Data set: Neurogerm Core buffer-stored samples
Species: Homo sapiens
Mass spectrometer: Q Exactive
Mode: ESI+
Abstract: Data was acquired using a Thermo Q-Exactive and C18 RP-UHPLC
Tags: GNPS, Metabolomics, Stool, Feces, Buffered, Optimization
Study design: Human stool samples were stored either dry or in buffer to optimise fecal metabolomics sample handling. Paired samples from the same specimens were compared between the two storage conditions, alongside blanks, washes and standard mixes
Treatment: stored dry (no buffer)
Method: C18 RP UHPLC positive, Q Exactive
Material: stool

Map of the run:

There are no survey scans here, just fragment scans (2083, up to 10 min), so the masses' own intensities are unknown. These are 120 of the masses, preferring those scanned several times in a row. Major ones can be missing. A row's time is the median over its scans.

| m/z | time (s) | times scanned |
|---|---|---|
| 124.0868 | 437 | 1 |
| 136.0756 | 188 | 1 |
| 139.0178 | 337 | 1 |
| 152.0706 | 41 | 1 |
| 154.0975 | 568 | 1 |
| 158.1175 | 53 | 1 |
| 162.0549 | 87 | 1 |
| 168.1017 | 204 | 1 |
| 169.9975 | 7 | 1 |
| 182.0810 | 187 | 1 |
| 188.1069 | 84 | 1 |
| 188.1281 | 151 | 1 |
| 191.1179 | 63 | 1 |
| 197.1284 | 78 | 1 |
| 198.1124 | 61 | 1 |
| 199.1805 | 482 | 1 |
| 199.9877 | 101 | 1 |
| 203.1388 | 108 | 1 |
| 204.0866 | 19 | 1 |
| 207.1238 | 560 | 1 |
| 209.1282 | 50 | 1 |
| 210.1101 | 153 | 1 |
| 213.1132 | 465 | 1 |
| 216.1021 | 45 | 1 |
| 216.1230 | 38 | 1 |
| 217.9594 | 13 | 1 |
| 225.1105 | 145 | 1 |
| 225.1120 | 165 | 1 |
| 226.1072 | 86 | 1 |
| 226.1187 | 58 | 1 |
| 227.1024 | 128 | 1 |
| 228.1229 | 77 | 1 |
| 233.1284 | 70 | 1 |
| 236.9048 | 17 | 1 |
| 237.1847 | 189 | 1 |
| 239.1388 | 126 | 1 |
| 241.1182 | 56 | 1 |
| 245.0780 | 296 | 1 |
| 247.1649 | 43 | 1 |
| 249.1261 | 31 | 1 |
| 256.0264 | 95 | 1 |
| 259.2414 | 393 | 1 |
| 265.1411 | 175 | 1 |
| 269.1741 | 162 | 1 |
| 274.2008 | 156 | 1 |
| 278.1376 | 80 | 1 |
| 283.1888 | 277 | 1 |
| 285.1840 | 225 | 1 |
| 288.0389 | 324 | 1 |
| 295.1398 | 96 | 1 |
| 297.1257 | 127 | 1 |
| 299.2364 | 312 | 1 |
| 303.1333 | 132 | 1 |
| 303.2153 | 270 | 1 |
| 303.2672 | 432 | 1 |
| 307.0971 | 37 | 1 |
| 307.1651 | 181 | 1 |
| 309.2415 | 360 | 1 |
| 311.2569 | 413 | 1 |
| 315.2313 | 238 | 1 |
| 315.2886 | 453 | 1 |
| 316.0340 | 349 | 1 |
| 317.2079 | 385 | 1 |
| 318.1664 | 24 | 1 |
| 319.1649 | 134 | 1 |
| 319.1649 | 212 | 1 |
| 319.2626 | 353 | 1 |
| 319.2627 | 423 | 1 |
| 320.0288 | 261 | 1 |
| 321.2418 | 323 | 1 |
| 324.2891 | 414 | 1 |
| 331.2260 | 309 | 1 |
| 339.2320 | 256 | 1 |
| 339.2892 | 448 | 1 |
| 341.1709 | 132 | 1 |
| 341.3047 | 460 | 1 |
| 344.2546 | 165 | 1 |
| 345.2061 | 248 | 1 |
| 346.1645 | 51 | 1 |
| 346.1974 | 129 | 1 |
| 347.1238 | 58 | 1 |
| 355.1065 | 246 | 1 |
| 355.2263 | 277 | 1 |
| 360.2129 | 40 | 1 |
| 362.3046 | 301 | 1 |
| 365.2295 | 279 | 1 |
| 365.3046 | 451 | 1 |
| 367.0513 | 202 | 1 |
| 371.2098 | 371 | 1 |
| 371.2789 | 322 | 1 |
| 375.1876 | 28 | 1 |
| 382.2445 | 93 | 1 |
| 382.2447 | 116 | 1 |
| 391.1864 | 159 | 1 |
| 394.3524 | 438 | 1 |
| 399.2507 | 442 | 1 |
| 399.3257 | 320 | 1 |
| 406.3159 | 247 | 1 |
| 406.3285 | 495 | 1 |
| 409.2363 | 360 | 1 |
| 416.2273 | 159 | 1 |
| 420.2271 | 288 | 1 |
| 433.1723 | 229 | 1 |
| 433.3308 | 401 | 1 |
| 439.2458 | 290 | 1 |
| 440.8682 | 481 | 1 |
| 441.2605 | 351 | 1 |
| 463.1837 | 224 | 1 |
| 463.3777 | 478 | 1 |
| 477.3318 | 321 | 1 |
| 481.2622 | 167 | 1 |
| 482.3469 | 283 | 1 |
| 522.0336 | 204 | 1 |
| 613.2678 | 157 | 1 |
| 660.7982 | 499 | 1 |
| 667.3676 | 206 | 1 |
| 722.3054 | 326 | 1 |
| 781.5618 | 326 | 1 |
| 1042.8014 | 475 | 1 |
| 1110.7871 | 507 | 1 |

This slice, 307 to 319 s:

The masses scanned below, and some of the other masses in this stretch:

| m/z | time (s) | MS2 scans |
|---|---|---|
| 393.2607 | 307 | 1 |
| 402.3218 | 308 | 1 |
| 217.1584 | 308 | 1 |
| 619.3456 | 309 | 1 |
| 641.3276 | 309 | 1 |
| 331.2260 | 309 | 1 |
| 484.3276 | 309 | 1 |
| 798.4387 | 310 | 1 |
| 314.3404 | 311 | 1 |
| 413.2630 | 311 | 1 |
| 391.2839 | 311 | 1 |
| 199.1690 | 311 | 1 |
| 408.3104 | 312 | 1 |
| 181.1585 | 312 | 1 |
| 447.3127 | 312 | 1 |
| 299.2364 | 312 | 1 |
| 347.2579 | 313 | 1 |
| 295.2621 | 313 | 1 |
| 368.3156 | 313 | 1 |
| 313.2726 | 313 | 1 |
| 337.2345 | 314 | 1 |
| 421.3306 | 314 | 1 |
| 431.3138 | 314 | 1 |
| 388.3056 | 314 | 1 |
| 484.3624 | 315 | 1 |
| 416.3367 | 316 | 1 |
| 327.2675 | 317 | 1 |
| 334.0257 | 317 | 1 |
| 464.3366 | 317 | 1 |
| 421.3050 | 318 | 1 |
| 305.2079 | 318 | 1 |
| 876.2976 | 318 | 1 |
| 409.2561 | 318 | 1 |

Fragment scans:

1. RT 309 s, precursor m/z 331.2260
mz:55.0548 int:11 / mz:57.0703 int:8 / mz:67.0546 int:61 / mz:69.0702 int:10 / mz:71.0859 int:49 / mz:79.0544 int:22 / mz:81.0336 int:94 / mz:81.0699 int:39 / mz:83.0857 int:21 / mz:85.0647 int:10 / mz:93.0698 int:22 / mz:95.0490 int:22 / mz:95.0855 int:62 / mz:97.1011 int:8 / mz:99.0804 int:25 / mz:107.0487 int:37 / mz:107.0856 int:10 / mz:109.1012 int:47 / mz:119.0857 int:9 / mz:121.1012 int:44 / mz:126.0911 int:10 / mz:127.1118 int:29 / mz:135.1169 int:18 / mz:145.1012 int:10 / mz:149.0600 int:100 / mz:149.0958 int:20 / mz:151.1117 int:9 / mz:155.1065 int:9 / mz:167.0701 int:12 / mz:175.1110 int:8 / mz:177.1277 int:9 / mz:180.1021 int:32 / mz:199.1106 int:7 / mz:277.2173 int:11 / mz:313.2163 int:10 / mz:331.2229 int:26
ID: Ion formula C21H31O3+; adduct and structure open. Confidence 0.99.
Fragment ions: 331.2229 C21H31O3+ (precursor); 313.2163 C21H29O2+; 277.2173 C18H29O2+; 177.1277 C12H17O+; 175.1110 C12H15O+; 167.0701 C9H11O3+; 155.1065 C9H15O2+; 151.1117 C10H15O+; 149.0958 C10H13O+; 149.0600 C9H9O2+; 145.1012 C11H13+; 135.1169 C10H15+; 127.1118 C8H15O+; 121.1012 C9H13+; 119.0857 C9H11+; 109.1012 C8H13+; 107.0856 C8H11+; 107.0487 C7H7O+; 99.0804 C6H11O+; 97.1011 C7H13+; 95.0855 C7H11+; 95.0490 C6H7O+; 93.0698 C7H9+; 85.0647 C5H9O+; 83.0857 C6H11+; 81.0699 C6H9+; 81.0336 C5H5O+; 79.0544 C6H7+; 71.0859 C5H11+; 69.0702 C5H9+; 67.0546 C5H7+; 57.0703 C4H9+; 55.0548 C4H7+

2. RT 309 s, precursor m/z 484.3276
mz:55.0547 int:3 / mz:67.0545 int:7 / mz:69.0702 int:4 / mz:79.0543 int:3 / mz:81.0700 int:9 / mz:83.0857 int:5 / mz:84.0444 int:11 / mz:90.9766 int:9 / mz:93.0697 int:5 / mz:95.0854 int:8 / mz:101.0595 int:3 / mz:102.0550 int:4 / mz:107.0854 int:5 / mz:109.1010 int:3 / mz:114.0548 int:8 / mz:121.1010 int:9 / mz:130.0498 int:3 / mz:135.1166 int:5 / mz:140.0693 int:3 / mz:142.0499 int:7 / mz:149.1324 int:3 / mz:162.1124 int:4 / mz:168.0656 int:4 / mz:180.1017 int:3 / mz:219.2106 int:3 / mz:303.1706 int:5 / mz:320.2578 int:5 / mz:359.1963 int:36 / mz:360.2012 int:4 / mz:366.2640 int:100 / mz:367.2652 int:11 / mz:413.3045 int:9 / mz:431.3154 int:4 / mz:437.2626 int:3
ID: Fragments with one fitting formula: 142.0499 C6H8NO3+, 135.1166 C10H15+, 121.1010 C9H13+, 114.0548 C5H8NO2+, 95.0854 C7H11+, 84.0444 C4H6NO+, 83.0857 C6H11+, 81.0700 C6H9+, 67.0545 C5H7+.

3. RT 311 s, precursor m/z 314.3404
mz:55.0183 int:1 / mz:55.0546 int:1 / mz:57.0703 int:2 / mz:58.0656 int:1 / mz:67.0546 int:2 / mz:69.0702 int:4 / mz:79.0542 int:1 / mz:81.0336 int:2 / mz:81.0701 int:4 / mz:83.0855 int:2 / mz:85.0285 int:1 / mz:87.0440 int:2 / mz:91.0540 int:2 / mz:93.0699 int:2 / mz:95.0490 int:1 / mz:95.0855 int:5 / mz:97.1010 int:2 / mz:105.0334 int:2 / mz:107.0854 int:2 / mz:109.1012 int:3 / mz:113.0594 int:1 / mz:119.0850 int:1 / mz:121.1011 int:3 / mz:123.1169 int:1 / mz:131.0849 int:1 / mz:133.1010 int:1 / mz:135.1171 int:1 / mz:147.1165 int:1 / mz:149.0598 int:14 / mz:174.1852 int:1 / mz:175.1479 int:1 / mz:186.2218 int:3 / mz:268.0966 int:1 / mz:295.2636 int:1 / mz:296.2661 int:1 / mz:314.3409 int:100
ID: Fragments with one fitting formula: 174.1852 C10H24NO+, 109.1012 C8H13+, 107.0854 C8H11+, 97.1010 C7H13+, 95.0855 C7H11+, 93.0699 C7H9+, 91.0540 C7H7+, 87.0440 C4H7O2+, 85.0285 C4H5O2+, 83.0855 C6H11+, 81.0701 C6H9+, 81.0336 C5H5O+, 79.0542 C6H7+, 69.0702 C5H9+, 67.0546 C5H7+, 57.0703 C4H9+, 55.0546 C4H7+.

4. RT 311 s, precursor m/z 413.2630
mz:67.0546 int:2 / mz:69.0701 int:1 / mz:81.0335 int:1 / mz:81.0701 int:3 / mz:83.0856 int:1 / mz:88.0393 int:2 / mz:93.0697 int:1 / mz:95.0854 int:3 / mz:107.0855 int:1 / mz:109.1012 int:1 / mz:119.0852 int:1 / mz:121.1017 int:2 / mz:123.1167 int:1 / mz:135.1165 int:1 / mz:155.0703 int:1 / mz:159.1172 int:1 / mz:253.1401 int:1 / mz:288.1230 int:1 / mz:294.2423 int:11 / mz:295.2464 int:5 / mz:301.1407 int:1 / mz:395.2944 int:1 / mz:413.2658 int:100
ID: Fragments with one fitting formula: 155.0703 C8H11O3+, 135.1165 C10H15+, 123.1167 C9H15+, 121.1017 C9H13+, 119.0852 C9H11+, 109.1012 C8H13+, 107.0855 C8H11+, 95.0854 C7H11+, 93.0697 C7H9+, 88.0393 C3H6NO2+, 81.0701 C6H9+, 81.0335 C5H5O+, 67.0546 C5H7+.

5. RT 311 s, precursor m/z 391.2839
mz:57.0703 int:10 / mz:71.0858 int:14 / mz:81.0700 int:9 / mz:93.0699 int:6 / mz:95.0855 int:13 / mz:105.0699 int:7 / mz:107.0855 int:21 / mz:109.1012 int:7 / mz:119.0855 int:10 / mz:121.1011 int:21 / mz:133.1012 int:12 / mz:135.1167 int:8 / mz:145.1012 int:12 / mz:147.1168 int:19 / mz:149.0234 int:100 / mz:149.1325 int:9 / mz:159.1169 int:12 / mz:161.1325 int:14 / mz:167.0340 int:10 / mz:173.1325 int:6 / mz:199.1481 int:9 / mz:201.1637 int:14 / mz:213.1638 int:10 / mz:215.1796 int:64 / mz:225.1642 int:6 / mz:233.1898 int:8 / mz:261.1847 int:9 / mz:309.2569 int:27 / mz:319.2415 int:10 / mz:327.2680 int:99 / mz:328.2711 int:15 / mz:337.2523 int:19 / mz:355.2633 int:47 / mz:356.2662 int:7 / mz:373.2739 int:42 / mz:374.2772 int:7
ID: Likely 12-Ketolithocholic acid, CC(CCC(=O)O)C1CCC2C3CCC4CC(O)CCC4(C)C3CC(=O)C12C or a close isomer (C24H38O4, [M+H]+). Confidence 0.81. Class: Steroids and steroid derivatives.
Ranked candidates for C24H38O4 [M+H]+: 12-Ketolithocholic acid, CC(CCC(=O)O)C1CCC2C3CCC4CC(O)CCC4(C)C3CC(=O)C12C (0.38); 7beta-Hydroxy-12-oxo-5beta-cholan-24-oic Acid, CC(CCC(=O)O)C1CCC2C3C(O)CC4CCCCC4(C)C3CC(=O)C12C (0.07); 3beta-Hydroxy-11-oxo-5beta-cholan-24-oic Acid, CC(CCC(=O)O)C1CCC2C3CCC4CC(O)CCC4(C)C3C(=O)CC12C (0.07); CCCC(C)C1C(=O)C(O)C2C3CCC4CCCCC4(C(=O)O)C3CCC12C (0.06); CC(CCC(=O)O)C1CCC2C3CCC4CCCCC4(C)C3C(O)C(=O)C12C (in silico) (0.03); none of these (0.39)
Fragment ions: 373.2739 C24H37O3+; 355.2633 C24H35O2+; 337.2523 C24H33O+; 327.2680 C23H35O+; 319.2415 C24H31+; 309.2569 C23H33+; 261.1847 C17H25O2+; 233.1898 C16H25O+; 215.1796 C16H23+; 213.1638 C16H21+; 201.1637 C15H21+; 199.1481 C15H19+; 173.1325 C13H17+; 167.0340 C8H7O4+; 161.1325 C12H17+; 159.1169 C12H15+; 149.1325 C11H17+; 149.0234 C8H5O3+; 147.1168 C11H15+; 145.1012 C11H13+; 135.1167 C10H15+; 133.1012 C10H13+; 121.1011 C9H13+; 119.0855 C9H11+; 109.1012 C8H13+; 107.0855 C8H11+; 105.0699 C8H9+; 95.0855 C7H11+; 93.0699 C7H9+; 81.0700 C6H9+; 71.0858 C5H11+; 57.0703 C4H9+

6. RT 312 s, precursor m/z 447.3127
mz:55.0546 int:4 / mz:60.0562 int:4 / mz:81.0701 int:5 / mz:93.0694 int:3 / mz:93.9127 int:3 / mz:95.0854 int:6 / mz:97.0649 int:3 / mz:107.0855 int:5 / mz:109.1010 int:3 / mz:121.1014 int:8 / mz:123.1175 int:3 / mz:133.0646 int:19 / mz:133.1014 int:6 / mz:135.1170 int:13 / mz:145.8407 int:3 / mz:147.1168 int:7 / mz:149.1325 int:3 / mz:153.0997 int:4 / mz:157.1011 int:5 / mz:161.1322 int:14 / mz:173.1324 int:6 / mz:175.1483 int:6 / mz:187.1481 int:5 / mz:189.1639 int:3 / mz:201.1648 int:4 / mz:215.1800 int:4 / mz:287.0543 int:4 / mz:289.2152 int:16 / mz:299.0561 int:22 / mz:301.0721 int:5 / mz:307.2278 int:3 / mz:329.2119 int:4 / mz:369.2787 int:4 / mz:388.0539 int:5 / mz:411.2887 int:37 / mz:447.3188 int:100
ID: Fragments with one fitting formula: 173.1324 C13H17+, 161.1322 C12H17+, 157.1011 C12H13+, 149.1325 C11H17+, 147.1168 C11H15+, 135.1170 C10H15+, 133.1014 C10H13+, 123.1175 C9H15+, 121.1014 C9H13+, 109.1010 C8H13+, 107.0855 C8H11+, 97.0649 C6H9O+, 95.0854 C7H11+, 93.0694 C7H9+, 81.0701 C6H9+, 55.0546 C4H7+.

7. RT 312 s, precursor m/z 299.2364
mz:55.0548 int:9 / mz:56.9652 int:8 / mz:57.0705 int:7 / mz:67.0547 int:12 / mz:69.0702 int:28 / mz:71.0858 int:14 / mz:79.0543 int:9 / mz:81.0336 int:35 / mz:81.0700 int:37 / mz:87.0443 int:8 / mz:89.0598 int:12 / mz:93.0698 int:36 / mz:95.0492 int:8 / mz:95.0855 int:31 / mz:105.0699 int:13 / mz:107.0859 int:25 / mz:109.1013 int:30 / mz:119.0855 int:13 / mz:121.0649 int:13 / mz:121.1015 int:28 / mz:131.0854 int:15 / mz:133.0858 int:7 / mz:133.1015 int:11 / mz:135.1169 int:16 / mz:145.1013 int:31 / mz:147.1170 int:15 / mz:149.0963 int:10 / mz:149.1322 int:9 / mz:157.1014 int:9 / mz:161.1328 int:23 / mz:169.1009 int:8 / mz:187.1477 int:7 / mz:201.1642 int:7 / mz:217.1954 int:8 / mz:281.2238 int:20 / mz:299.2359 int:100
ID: Ion formula C21H31O+; adduct and structure open. Confidence 0.99.
Fragment ions: 299.2359 C21H31O+ (precursor); 217.1954 C16H25+; 201.1642 C15H21+; 187.1477 C14H19+; 169.1009 C13H13+; 161.1328 C12H17+; 157.1014 C12H13+; 149.1322 C11H17+; 149.0963 C10H13O+; 147.1170 C11H15+; 145.1013 C11H13+; 135.1169 C10H15+; 133.1015 C10H13+; 131.0854 C10H11+; 121.1015 C9H13+; 121.0649 C8H9O+; 119.0855 C9H11+; 109.1013 C8H13+; 107.0859 C8H11+; 105.0699 C8H9+; 95.0855 C7H11+; 95.0492 C6H7O+; 93.0698 C7H9+; 81.0700 C6H9+; 81.0336 C5H5O+; 79.0543 C6H7+; 71.0858 C5H11+; 69.0702 C5H9+; 67.0547 C5H7+; 57.0705 C4H9+; 55.0548 C4H7+

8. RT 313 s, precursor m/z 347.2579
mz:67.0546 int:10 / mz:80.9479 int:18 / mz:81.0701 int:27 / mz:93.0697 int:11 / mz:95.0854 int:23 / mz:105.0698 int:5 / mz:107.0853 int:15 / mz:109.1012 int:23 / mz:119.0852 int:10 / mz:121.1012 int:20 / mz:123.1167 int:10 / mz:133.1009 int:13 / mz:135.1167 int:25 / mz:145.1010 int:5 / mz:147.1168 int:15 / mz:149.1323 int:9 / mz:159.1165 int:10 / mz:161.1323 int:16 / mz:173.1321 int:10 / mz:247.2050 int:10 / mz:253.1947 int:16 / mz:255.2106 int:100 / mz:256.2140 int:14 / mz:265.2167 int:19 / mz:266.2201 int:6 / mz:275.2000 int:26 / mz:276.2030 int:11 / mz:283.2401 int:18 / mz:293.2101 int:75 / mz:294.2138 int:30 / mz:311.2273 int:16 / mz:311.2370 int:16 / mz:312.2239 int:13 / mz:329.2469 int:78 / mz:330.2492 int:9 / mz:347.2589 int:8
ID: Ion formula C22H35O3+; adduct and structure open. Confidence 0.99.
Fragment ions: 347.2589 C22H35O3+ (precursor); 329.2469 C22H33O2+; 311.2370 C22H31O+; 293.2101 C18H29O3+; 275.2000 C18H27O2+; 265.2167 C17H29O2+; 255.2106 C19H27+; 253.1947 C19H25+; 247.2050 C17H27O+; 173.1321 C13H17+; 161.1323 C12H17+; 159.1165 C12H15+; 149.1323 C11H17+; 147.1168 C11H15+; 145.1010 C11H13+; 135.1167 C10H15+; 133.1009 C10H13+; 123.1167 C9H15+; 121.1012 C9H13+; 119.0852 C9H11+; 109.1012 C8H13+; 107.0853 C8H11+; 105.0698 C8H9+; 95.0854 C7H11+; 93.0697 C7H9+; 81.0701 C6H9+; 67.0546 C5H7+

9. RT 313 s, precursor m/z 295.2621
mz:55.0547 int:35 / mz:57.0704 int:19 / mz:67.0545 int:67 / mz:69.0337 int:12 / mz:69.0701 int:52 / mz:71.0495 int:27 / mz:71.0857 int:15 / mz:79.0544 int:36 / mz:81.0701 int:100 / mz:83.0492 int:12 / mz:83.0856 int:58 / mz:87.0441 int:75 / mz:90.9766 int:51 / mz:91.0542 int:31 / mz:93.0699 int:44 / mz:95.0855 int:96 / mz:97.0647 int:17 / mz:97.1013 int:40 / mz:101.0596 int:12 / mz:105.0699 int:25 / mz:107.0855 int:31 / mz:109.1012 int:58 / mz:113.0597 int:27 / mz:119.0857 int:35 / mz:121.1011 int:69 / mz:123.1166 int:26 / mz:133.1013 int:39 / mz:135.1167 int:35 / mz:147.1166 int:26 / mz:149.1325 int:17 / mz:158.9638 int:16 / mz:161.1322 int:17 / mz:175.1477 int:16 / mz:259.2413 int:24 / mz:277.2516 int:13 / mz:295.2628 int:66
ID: Ion formula C19H35O2+; adduct and structure open. Confidence 0.99.
Fragment ions: 295.2628 C19H35O2+ (precursor); 277.2516 C19H33O+; 259.2413 C19H31+; 161.1322 C12H17+; 149.1325 C11H17+; 147.1166 C11H15+; 135.1167 C10H15+; 133.1013 C10H13+; 123.1166 C9H15+; 121.1011 C9H13+; 119.0857 C9H11+; 113.0597 C6H9O2+; 109.1012 C8H13+; 107.0855 C8H11+; 105.0699 C8H9+; 101.0596 C5H9O2+; 97.1013 C7H13+; 97.0647 C6H9O+; 95.0855 C7H11+; 93.0699 C7H9+; 91.0542 C7H7+; 87.0441 C4H7O2+; 83.0856 C6H11+; 83.0492 C5H7O+; 81.0701 C6H9+; 79.0544 C6H7+; 71.0857 C5H11+; 71.0495 C4H7O+; 69.0701 C5H9+; 69.0337 C4H5O+; 67.0545 C5H7+; 57.0704 C4H9+; 55.0547 C4H7+

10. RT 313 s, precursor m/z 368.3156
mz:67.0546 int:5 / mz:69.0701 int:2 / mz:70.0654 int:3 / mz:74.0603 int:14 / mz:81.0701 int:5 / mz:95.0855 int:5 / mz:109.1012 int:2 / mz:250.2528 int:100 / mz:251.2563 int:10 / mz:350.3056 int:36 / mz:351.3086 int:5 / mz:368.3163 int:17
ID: Ion formula C22H42NO3+; adduct and structure open. Confidence 0.98.
Fragment ions: 368.3163 C22H42NO3+ (precursor); 350.3056 C22H40NO2+; 250.2528 C17H32N+; 95.0855 C7H11+; 81.0701 C6H9+; 74.0603 C3H8NO+; 67.0546 C5H7+

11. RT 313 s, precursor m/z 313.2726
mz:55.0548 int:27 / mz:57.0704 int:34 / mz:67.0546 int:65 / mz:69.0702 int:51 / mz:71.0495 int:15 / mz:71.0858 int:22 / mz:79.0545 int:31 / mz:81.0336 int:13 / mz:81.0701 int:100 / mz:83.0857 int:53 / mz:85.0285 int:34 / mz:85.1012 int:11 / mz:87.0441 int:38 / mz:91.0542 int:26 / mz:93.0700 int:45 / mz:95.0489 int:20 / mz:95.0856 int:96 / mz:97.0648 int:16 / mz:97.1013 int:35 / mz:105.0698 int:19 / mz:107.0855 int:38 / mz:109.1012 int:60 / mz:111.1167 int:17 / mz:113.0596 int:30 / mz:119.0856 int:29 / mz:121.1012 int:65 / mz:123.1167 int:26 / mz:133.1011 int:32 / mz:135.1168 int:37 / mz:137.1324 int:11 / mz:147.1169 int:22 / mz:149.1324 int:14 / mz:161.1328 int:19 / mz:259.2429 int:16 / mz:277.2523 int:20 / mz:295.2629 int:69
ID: A weak lead: FA 18:1;O methyl ester, C19H36O3, [M+H]+. Confidence 0.82.
Fragment ions: 295.2629 C19H35O2+; 277.2523 C19H33O+; 259.2429 C19H31+; 161.1328 C12H17+; 149.1324 C11H17+; 147.1169 C11H15+; 137.1324 C10H17+; 135.1168 C10H15+; 133.1011 C10H13+; 123.1167 C9H15+; 121.1012 C9H13+; 119.0856 C9H11+; 113.0596 C6H9O2+; 111.1167 C8H15+; 109.1012 C8H13+; 107.0855 C8H11+; 105.0698 C8H9+; 97.1013 C7H13+; 97.0648 C6H9O+; 95.0856 C7H11+; 95.0489 C6H7O+; 93.0700 C7H9+; 91.0542 C7H7+; 87.0441 C4H7O2+; 85.1012 C6H13+; 85.0285 C4H5O2+; 83.0857 C6H11+; 81.0701 C6H9+; 81.0336 C5H5O+; 79.0545 C6H7+; 71.0858 C5H11+; 71.0495 C4H7O+; 69.0702 C5H9+; 67.0546 C5H7+; 57.0704 C4H9+; 55.0548 C4H7+

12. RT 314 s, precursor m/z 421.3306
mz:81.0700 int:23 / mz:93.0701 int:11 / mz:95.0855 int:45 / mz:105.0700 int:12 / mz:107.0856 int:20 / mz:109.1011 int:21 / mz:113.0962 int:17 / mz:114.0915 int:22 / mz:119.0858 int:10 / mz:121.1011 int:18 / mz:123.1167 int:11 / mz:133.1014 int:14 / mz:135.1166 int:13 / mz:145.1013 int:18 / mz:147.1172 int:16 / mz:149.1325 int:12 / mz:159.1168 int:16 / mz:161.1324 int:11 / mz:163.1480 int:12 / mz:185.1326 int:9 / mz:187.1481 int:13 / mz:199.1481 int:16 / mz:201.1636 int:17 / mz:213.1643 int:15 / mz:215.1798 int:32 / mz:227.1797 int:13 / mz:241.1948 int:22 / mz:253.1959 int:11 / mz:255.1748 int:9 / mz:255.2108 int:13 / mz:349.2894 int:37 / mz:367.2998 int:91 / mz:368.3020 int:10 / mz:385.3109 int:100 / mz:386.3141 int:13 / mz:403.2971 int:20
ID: Ion formula C26H45O4+; adduct and structure open. Confidence 1.00. Class: Steroids and steroid derivatives.
Fragment ions: 385.3109 C26H41O2+; 367.2998 C26H39O+; 349.2894 C26H37+; 227.1797 C17H23+; 215.1798 C16H23+; 213.1643 C16H21+; 201.1636 C15H21+; 199.1481 C15H19+; 187.1481 C14H19+; 185.1326 C14H17+; 163.1480 C12H19+; 161.1324 C12H17+; 159.1168 C12H15+; 149.1325 C11H17+; 147.1172 C11H15+; 145.1013 C11H13+; 135.1166 C10H15+; 133.1014 C10H13+; 123.1167 C9H15+; 121.1011 C9H13+; 119.0858 C9H11+; 113.0962 C7H13O+; 109.1011 C8H13+; 107.0856 C8H11+; 105.0700 C8H9+; 95.0855 C7H11+; 93.0701 C7H9+; 81.0700 C6H9+

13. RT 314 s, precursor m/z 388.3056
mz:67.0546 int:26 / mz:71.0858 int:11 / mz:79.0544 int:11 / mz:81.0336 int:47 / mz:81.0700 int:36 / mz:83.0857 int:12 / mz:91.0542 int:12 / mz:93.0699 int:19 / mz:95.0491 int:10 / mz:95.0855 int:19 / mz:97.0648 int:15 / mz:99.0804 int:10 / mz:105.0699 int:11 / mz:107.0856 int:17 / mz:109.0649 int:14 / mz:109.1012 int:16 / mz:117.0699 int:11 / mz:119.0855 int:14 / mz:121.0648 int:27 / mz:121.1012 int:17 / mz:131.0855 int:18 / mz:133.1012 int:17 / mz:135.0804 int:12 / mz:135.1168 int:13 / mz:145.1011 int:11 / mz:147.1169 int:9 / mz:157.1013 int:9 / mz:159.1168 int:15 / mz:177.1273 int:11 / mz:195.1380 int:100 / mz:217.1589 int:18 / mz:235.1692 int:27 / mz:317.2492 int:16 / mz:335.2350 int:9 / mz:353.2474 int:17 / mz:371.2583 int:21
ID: C21H42NO5+; most likely C21H38O5 as [M+NH4]+. No structure assigned. Confidence 0.95. Class: Fatty Acyls.
Fragment ions: 195.1380 C12H19O2+; 177.1273 C12H17O+; 159.1168 C12H15+; 157.1013 C12H13+; 147.1169 C11H15+; 145.1011 C11H13+; 135.1168 C10H15+; 135.0804 C9H11O+; 133.1012 C10H13+; 131.0855 C10H11+; 121.1012 C9H13+; 121.0648 C8H9O+; 119.0855 C9H11+; 117.0699 C9H9+; 109.1012 C8H13+; 109.0649 C7H9O+; 107.0856 C8H11+; 105.0699 C8H9+; 99.0804 C6H11O+; 97.0648 C6H9O+; 95.0855 C7H11+; 95.0491 C6H7O+; 93.0699 C7H9+; 91.0542 C7H7+; 83.0857 C6H11+; 81.0700 C6H9+; 81.0336 C5H5O+; 79.0544 C6H7+; 71.0858 C5H11+; 67.0546 C5H7+

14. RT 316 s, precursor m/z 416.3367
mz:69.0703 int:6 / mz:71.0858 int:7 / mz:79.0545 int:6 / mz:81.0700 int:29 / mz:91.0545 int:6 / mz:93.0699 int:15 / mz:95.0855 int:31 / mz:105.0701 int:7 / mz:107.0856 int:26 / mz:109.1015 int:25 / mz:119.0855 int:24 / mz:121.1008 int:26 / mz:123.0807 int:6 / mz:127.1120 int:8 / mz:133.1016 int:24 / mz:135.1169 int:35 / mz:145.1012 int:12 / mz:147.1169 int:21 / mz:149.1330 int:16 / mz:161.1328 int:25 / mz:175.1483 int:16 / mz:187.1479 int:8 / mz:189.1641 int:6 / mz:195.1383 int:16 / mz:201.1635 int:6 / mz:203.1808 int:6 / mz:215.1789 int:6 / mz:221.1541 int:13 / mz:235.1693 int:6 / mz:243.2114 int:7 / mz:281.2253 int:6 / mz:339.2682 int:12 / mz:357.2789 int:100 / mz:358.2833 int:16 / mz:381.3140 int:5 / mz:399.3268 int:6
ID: Fragments with one fitting formula: 161.1328 C12H17+, 149.1330 C11H17+, 147.1169 C11H15+, 145.1012 C11H13+, 135.1169 C10H15+, 133.1016 C10H13+, 127.1120 C8H15O+, 123.0807 C8H11O+, 121.1008 C9H13+, 119.0855 C9H11+, 109.1015 C8H13+, 107.0856 C8H11+, 105.0701 C8H9+, 95.0855 C7H11+, 93.0699 C7H9+, 91.0545 C7H7+, 81.0700 C6H9+, 79.0545 C6H7+, 71.0858 C5H11+, 69.0703 C5H9+.

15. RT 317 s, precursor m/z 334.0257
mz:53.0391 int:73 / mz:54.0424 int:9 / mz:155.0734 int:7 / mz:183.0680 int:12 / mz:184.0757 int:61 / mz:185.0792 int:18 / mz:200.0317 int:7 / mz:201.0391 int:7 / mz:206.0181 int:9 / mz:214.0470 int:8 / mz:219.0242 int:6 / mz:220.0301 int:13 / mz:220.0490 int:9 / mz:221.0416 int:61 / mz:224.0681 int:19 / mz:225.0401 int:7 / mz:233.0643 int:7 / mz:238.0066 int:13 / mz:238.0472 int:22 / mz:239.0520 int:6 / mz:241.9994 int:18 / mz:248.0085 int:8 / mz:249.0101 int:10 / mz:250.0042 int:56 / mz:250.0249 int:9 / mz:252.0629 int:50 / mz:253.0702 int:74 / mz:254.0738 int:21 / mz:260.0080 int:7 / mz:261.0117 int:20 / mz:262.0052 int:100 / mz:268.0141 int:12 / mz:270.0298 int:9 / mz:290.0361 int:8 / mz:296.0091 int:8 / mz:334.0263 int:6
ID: Candidate ion formulas, none certain: C11H13ClN3O5S+, score 0.60. Top candidate: [M+H]+ of C11H12ClN3O5S. Under C11H13ClN3O5S+: fragment formulas: 296.0091 C8H11ClN3O5S+, 290.0361 C10H13ClN3O3S+, 268.0141 C7H11ClN3O4S+, 262.0052 C8H9ClN3O3S+, 260.0080 C8H7ClN3O5+, 250.0042 C7H9ClN3O3S+, 249.0101 C8H10ClN2O3S+, 241.9994 C5H9ClN3O4S+, 220.0490 C7H11ClN3O3+, 220.0301 C7H11ClN3OS+, 219.0242 C9H12ClO2S+, 183.0680 C9H12ClN2+, 53.0391 C4H5+.

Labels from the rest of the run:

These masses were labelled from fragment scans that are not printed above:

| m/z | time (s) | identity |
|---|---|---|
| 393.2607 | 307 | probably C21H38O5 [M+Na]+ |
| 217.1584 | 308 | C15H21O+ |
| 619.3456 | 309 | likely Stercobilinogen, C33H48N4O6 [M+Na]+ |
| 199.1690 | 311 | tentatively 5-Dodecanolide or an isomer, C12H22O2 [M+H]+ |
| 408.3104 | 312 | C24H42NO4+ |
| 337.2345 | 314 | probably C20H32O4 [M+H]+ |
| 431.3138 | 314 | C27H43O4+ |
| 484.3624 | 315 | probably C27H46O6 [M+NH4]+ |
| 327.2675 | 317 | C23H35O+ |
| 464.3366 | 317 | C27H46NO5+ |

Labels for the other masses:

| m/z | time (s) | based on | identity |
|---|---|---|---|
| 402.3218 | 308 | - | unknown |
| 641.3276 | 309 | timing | probably [M+2Na-H]+ of the molecule that gives 619.3456 (likely Stercobilinogen) |
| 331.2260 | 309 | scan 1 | C21H31O3+ |
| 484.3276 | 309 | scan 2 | unknown |
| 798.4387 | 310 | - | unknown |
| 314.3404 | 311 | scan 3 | unknown |
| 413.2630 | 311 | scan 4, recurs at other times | unknown (perhaps background, or a peak's tail) |
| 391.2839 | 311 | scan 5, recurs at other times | likely 12-Ketolithocholic acid or an isomer, C24H38O4 [M+H]+ (perhaps background, or a peak's tail) |
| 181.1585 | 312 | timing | probably [M+H-H2O]+ of the molecule that gives 199.1690 (tentatively 5-Dodecanolide or an isomer) |
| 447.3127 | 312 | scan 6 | unknown |
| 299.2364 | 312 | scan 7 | C21H31O+ |
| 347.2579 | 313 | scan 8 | C22H35O3+ |
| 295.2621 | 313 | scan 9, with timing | probably [M+H-H2O]+ of the molecule that gives 313.2726 (tentatively FA 18:1;O methyl ester) |
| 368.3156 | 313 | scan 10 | C22H42NO3+ |
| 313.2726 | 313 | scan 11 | tentatively FA 18:1;O methyl ester, C19H36O3 [M+H]+ |
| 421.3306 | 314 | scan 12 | C26H45O4+ |
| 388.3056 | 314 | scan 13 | probably C21H38O5 [M+NH4]+ |
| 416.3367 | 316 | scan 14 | unknown |
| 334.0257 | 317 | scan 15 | unknown |
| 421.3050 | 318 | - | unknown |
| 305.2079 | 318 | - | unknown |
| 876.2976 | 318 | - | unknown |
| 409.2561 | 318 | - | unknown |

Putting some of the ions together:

- At 309 s, 2 masses probably come from one molecule, likely Stercobilinogen (C33H48N4O6): 619.3456 [M+Na]+ and 641.3276 [M+2Na-H]+.
- At 311 s, 2 masses probably come from one molecule, tentatively 5-Dodecanolide or an isomer (C12H22O2): 199.1690 [M+H]+ and 181.1585 [M+H-H2O]+.
- At 313 s, 2 masses probably come from one molecule, tentatively FA 18:1;O methyl ester (C19H36O3): 313.2726 [M+H]+ and 295.2621 [M+H-H2O]+.